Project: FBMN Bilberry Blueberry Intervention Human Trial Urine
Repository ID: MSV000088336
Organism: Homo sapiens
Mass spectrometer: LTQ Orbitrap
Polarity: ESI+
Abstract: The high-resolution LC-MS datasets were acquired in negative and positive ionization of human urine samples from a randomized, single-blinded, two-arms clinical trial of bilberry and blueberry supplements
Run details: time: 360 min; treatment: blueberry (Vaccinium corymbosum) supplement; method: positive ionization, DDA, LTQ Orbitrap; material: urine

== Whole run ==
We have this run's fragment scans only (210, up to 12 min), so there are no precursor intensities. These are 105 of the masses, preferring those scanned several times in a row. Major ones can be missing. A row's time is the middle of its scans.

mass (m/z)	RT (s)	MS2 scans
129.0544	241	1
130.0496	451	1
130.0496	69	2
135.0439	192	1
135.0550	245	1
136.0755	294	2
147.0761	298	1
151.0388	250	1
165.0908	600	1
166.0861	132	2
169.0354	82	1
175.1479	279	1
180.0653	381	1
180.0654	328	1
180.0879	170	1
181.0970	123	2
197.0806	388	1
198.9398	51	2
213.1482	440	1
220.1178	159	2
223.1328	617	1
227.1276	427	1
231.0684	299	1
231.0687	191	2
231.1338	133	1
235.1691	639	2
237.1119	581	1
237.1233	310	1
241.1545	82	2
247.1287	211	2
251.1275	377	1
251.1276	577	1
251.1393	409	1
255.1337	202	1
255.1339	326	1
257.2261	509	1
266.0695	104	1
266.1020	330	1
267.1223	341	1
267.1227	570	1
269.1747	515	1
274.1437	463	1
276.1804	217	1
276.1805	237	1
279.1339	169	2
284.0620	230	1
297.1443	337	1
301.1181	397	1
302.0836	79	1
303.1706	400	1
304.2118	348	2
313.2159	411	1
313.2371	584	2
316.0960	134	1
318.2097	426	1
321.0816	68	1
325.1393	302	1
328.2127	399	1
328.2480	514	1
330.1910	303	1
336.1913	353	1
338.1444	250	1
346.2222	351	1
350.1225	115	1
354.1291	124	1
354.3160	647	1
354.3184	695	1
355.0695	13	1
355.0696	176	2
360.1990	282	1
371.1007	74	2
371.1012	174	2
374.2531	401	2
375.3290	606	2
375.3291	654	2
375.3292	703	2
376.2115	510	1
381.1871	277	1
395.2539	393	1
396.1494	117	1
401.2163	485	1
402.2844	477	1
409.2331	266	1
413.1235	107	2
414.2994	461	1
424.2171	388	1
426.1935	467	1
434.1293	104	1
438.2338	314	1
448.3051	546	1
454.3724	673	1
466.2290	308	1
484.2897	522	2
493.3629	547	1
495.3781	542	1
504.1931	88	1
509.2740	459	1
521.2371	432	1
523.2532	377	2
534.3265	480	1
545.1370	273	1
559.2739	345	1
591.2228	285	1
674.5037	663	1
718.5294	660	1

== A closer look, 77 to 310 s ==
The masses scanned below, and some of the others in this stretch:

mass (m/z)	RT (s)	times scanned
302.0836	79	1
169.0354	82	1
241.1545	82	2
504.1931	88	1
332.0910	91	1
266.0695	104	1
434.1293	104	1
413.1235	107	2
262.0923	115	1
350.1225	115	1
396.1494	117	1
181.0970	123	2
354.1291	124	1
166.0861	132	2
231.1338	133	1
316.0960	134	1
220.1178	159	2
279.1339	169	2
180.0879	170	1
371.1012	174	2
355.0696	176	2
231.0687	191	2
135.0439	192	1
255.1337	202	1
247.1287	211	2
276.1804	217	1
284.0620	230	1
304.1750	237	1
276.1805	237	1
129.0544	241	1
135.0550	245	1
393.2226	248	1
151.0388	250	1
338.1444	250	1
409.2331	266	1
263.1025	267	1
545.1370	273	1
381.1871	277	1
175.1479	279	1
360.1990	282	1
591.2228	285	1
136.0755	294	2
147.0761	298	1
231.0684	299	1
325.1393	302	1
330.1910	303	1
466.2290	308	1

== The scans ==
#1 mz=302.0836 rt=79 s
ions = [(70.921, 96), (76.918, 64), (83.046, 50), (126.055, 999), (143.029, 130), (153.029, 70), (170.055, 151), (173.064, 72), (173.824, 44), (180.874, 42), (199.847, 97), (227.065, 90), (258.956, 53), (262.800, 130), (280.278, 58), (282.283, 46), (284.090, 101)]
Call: Formula: undetermined. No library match.

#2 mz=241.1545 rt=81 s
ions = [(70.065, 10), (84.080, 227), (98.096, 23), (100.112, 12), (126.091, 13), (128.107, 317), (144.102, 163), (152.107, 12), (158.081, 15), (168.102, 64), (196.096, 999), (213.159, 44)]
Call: The ion is C12H21N2O3+.
Annotated peaks:
  84.080 C5H10N+
  128.107 C7H14NO+
  144.102 C7H14NO2+ (C5H7NO lost)
  168.102 C9H14NO2+ (C3H7NO lost)
  196.096 C10H14NO3+ (C2H7N lost)
  213.159 C11H21N2O2+ (CO lost)

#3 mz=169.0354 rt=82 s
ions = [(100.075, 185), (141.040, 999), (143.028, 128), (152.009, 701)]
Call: [M+H]+ of C5H4N4O3, probably Uric acid, O=c1[nH]c(=O)c2[nH]c(O)nc2[nH]1. Likely class: Imidazopyrimidines.
Annotated peaks:
  141.040 C4H5N4O2+ (CO lost)
Ranked candidates for C5H4N4O3 [M+H]+:
  Uric acid, O=c1[nH]c(=O)c2[nH]c(O)nc2[nH]1, p=0.73
  2,4-dihydro-1H-pyrazolo[4,3-d]pyrimidine-3,5,7-trione, O=c1[nH]c(=O)c2[nH][nH]c(=O)c2[nH]1, p=0.04
  something else, p=0.23

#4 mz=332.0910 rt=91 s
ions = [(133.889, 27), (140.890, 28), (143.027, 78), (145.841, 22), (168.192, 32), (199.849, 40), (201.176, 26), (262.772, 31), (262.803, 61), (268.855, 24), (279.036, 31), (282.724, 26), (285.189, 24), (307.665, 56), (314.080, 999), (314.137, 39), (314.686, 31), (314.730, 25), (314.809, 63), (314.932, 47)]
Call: Mass differences fit H2O to 314.080. Tentative formulas, best first: C20H14NO4+ 0.41; C12H18N3O6S+ 0.18. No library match.

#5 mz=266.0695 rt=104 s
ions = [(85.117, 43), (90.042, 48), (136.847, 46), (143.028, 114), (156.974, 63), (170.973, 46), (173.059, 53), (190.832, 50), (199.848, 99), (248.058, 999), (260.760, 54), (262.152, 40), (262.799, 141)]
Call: Best ion formula, uncertain: C9H16NO6S+. A better scan would help confirm this.
Annotated peaks:
  248.058 C9H14NO5S+ (H2O lost)

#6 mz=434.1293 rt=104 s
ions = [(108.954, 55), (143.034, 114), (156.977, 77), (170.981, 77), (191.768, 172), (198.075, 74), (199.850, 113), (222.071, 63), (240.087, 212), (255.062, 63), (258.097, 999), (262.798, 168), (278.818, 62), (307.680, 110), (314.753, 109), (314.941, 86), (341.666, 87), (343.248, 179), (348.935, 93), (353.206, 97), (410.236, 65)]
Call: Mass differences fit C6H8O6 to 258.097. Tentative formulas, best first: C14H26N3NaO9P+ 0.08. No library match.

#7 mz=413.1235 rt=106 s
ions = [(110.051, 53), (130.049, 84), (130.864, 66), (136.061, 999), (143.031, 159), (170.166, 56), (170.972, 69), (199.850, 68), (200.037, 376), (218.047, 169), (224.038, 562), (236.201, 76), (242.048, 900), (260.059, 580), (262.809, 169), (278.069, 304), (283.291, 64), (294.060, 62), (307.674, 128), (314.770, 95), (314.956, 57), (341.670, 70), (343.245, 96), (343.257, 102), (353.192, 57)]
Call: Likely formula C15H20N6O6S ([M+H]+, ion C15H21N6O6S+). Likely class: 5'-deoxyribonucleosides.
Annotated peaks:
  130.049 C5H8NO3+
  136.061 C5H6N5+
  200.037 C8H10NO3S+
  218.047 C8H12NO4S+
  224.038 C10H10NO3S+
  242.048 C10H12NO4S+
  278.069 C10H16NO6S+
Ranked candidates for C15H20N6O6S [M+H]+:
  CC(=O)NC(CSCC1OC(n2cnc3c(N)ncnc32)C(O)C1O)C(=O)O (in silico), p=0.19
  something else, p=0.81

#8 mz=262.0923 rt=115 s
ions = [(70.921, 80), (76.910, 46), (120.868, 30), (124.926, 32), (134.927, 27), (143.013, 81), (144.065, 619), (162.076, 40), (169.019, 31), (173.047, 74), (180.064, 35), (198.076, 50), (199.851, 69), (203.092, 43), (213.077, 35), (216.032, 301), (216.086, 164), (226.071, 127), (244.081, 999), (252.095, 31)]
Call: Likely formula C10H15NO7 ([M+H]+, ion C10H16NO7+).
Annotated peaks:
  144.065 C6H10NO3+
  198.076 C9H12NO4+ (CH2O2 + H2O lost)
  216.086 C9H14NO5+ (CH2O2 lost)
  226.071 C10H12NO5+ (2 H2O lost)
  244.081 C10H14NO6+ (H2O lost)
Ranked candidates for C10H15NO7 [M+H]+:
  2-(3-carboxypropanoylamino)hexanedioic acid, O=C(O)CCCC(NC(=O)CCC(=O)O)C(=O)O, p=0.33
  something else, p=0.67

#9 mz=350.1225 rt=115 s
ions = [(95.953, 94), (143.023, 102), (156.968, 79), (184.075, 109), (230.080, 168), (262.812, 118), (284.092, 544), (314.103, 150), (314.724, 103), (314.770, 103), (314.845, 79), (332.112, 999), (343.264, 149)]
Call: Best ion formula, uncertain: C17H20NO7+. A better scan would help confirm this.
Annotated peaks:
  184.075 C12H10NO+
  230.080 C13H12NO3+
  284.092 C16H14NO4+
  332.112 C17H18NO6+ (H2O lost)

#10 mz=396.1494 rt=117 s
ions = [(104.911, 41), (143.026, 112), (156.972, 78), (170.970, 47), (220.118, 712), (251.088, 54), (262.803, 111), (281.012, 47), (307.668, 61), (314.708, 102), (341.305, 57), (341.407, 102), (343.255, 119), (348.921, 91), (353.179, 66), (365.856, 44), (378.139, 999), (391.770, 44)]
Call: Mass differences fit H2O to 378.139, C6H8O6 to 220.118. Formula: undetermined. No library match.

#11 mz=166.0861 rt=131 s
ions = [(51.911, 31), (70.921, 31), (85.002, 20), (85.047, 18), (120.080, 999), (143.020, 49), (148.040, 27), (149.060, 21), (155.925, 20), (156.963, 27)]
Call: Likely formula C9H11NO2 ([M+H]+, ion C9H12NO2+).
Annotated peaks:
  120.080 C8H10N+ (CH2O2 lost)
Ranked candidates for C9H11NO2 [M+H]+:
  Phenylalanine, NC(Cc1ccccc1)C(=O)O, p=0.47
  something else, p=0.53

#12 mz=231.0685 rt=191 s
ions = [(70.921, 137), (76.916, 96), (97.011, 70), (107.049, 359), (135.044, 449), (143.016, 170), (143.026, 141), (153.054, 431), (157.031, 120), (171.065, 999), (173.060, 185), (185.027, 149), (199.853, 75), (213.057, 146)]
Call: Best ion formula, uncertain: C10H15O4S+.
Annotated peaks:
  97.011 C5H5S+
  107.049 C7H7O+
  135.044 C8H7O2+
  153.054 C8H9O3+ (C2H6OS lost)
  157.031 C7H9O2S+ (C3H6O2 lost)
  171.065 C8H11O4+ (C2H4S lost)
  185.027 C8H9O3S+ (C2H6O lost)
  213.057 C10H13O3S+ (H2O lost)

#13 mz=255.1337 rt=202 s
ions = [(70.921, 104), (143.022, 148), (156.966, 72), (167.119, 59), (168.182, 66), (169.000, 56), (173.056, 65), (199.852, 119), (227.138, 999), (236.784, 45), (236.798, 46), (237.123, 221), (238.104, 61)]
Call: The ion is C12H19N2O4+.
Annotated peaks:
  227.138 C11H19N2O3+ (CO lost)
  237.123 C12H17N2O3+ (H2O lost)
Ranked candidates for C12H18N2O4 [M+H]+:
  CC(C)C1OC(=O)C2CCCN2C(=O)CNC1=O (in silico), p=0.11
  CC1OC(=O)C2CCCN2C(=O)C(C)(C)NC1=O (in silico), p=0.04
  COC(=O)C(=O)N1CC2(C)CNCC(C)(C1)C2=O, p=0.04
  CC(C)C1OC(=O)CNC(=O)C2CCCN2C1=O (in silico), p=0.03
  something else, p=0.78

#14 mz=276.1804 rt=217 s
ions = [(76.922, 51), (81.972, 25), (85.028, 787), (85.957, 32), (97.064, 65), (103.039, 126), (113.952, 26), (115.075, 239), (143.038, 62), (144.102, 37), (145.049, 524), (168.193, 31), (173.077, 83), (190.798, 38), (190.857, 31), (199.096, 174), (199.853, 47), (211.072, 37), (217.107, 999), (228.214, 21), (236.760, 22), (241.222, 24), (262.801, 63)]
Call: Fragments are those of a acylcarnitine. Mass fits CAR 6:0;O, C13H25NO5, as [M+H]+.
Annotated peaks:
  85.028 C4H5O2+
  97.064 C6H9O+
  103.039 C4H7O3+
  115.075 C6H11O2+
  145.049 C6H9O4+
  199.096 C10H15O4+
  217.107 C10H17O5+ (C3H9N lost)

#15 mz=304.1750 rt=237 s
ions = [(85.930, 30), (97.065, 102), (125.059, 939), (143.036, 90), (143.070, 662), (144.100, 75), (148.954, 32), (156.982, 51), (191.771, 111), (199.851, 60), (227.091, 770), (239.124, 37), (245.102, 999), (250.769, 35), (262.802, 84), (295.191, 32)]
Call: The ion is C14H26NO6+.
Annotated peaks:
  97.065 C6H9O+
  125.059 C7H9O2+
  143.070 C7H11O3+
  227.091 C11H15O5+
  245.102 C11H17O6+ (C3H9N lost)

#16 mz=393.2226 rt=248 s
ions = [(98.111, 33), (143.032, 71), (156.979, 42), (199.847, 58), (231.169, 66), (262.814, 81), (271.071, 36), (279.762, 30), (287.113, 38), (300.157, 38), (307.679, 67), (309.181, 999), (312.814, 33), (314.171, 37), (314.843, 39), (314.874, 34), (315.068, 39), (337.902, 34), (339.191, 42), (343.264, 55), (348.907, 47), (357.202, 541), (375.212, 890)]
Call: Likely formula C17H32N2O8 ([M+H]+, ion C17H33N2O8+).
Annotated peaks:
  231.169 C11H23N2O3+
  309.181 C16H25N2O4+
  339.191 C17H27N2O5+ (3 H2O lost)
  357.202 C17H29N2O6+ (2 H2O lost)
  375.212 C17H31N2O7+ (H2O lost)

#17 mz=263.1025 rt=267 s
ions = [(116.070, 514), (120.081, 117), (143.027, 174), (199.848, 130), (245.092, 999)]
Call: Likely formula C13H14N2O4 ([M+H]+, ion C13H15N2O4+).
Annotated peaks:
  116.070 C5H10NO2+
  120.081 C8H10N+
  245.092 C13H13N2O3+ (H2O lost)
Ranked candidates for C13H14N2O4 [M+H]+:
  Neothramycin A, COc1cc2c(cc1O)N=CC1CCC(O)N1C2=O, p=0.26
  something else, p=0.74

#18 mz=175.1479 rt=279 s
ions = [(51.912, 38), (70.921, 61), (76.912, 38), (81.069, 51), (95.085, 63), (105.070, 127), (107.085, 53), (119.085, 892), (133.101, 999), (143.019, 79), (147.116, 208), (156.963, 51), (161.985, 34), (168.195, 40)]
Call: The ion is C13H19+.
Annotated peaks:
  81.069 C6H9+ (C7H10 lost)
  95.085 C7H11+ (C6H8 lost)
  105.070 C8H9+ (C5H10 lost)
  107.085 C8H11+ (C5H8 lost)
  119.085 C9H11+ (C4H8 lost)
  133.101 C10H13+ (C3H6 lost)
  147.116 C11H15+ (C2H4 lost)
Ranked candidates for C13H20O [M+H-H2O]+:
  2,5,5-trimethyl-1,3,6,7-tetrahydronaphthalen-2-ol, CC1(O)CC=C2C(=CCCC2(C)C)C1, p=0.12
  CC1=CC2=CC(O)CC(C)(C)C2CC1 (in silico), p=0.03
  something else, p=0.85

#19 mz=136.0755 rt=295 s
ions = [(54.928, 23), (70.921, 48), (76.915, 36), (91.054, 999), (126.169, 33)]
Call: The ion is C8H10NO+.
Annotated peaks:
  91.054 C7H7+ (CH3NO lost)

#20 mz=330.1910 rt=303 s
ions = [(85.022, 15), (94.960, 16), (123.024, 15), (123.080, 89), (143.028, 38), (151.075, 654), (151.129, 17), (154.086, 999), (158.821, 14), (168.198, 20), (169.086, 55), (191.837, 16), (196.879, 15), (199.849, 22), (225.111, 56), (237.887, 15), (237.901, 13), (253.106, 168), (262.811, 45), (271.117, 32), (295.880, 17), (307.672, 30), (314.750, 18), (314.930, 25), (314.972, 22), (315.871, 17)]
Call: The ion is C16H28NO6+.
Annotated peaks:
  123.080 C8H11O+
  151.075 C9H11O2+
  154.086 C8H12NO2+
  169.086 C9H13O3+
  225.111 C12H17O4+
  253.106 C13H17O5+

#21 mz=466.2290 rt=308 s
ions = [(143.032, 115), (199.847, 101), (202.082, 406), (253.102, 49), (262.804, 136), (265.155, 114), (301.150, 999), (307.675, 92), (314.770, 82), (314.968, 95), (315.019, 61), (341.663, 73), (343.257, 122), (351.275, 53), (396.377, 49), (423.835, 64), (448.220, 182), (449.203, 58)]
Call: Likely formula C21H31N5O7 ([M+H]+, ion C21H32N5O7+). Likely class: Polypeptides.
Annotated peaks:
  202.082 C7H12N3O4+
  253.102 C8H17N2O7+
  301.150 C12H21N4O5+
  448.220 C21H30N5O6+ (H2O lost)
  449.203 C21H29N4O7+ (NH3 lost)

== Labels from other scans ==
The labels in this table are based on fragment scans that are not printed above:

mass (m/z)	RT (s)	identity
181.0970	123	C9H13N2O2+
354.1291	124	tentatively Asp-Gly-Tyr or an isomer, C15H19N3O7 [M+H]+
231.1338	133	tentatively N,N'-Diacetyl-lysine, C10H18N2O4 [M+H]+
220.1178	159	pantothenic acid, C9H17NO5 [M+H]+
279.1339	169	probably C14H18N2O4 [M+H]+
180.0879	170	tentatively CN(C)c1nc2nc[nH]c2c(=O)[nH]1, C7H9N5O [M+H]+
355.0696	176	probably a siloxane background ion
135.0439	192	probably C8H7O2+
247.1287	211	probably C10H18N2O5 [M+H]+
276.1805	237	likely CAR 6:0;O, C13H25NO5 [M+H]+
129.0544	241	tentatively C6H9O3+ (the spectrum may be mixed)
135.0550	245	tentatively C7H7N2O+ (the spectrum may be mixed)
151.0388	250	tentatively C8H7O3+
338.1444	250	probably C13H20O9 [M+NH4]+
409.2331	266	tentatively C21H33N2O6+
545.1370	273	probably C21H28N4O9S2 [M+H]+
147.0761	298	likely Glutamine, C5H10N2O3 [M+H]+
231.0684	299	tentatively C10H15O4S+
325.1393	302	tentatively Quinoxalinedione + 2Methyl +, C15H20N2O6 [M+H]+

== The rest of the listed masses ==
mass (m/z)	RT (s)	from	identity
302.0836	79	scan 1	not assigned
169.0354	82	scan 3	likely Uric acid, C5H4N4O3 [M+H]+
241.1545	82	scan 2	C12H21N2O3+
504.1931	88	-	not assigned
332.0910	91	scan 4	not assigned
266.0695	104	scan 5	tentatively C9H16NO6S+
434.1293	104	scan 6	not assigned
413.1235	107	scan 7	probably C15H20N6O6S [M+H]+
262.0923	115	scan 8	probably C10H15NO7 [M+H]+
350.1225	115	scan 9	tentatively C17H20NO7+
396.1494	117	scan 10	not assigned
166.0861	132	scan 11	probably C9H11NO2 [M+H]+
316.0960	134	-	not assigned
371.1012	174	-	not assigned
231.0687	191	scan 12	tentatively C10H15O4S+
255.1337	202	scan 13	C12H19N2O4+
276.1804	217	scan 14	CAR 6:0;O, C13H25NO5 [M+H]+
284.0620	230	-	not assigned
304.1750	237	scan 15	C14H26NO6+
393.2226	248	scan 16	probably C17H32N2O8 [M+H]+
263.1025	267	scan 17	probably C13H14N2O4 [M+H]+
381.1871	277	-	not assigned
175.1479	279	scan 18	C13H19+
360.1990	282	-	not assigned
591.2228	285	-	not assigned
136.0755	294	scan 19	C8H10NO+
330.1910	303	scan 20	C16H28NO6+
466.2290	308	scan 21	probably C21H31N5O7 [M+H]+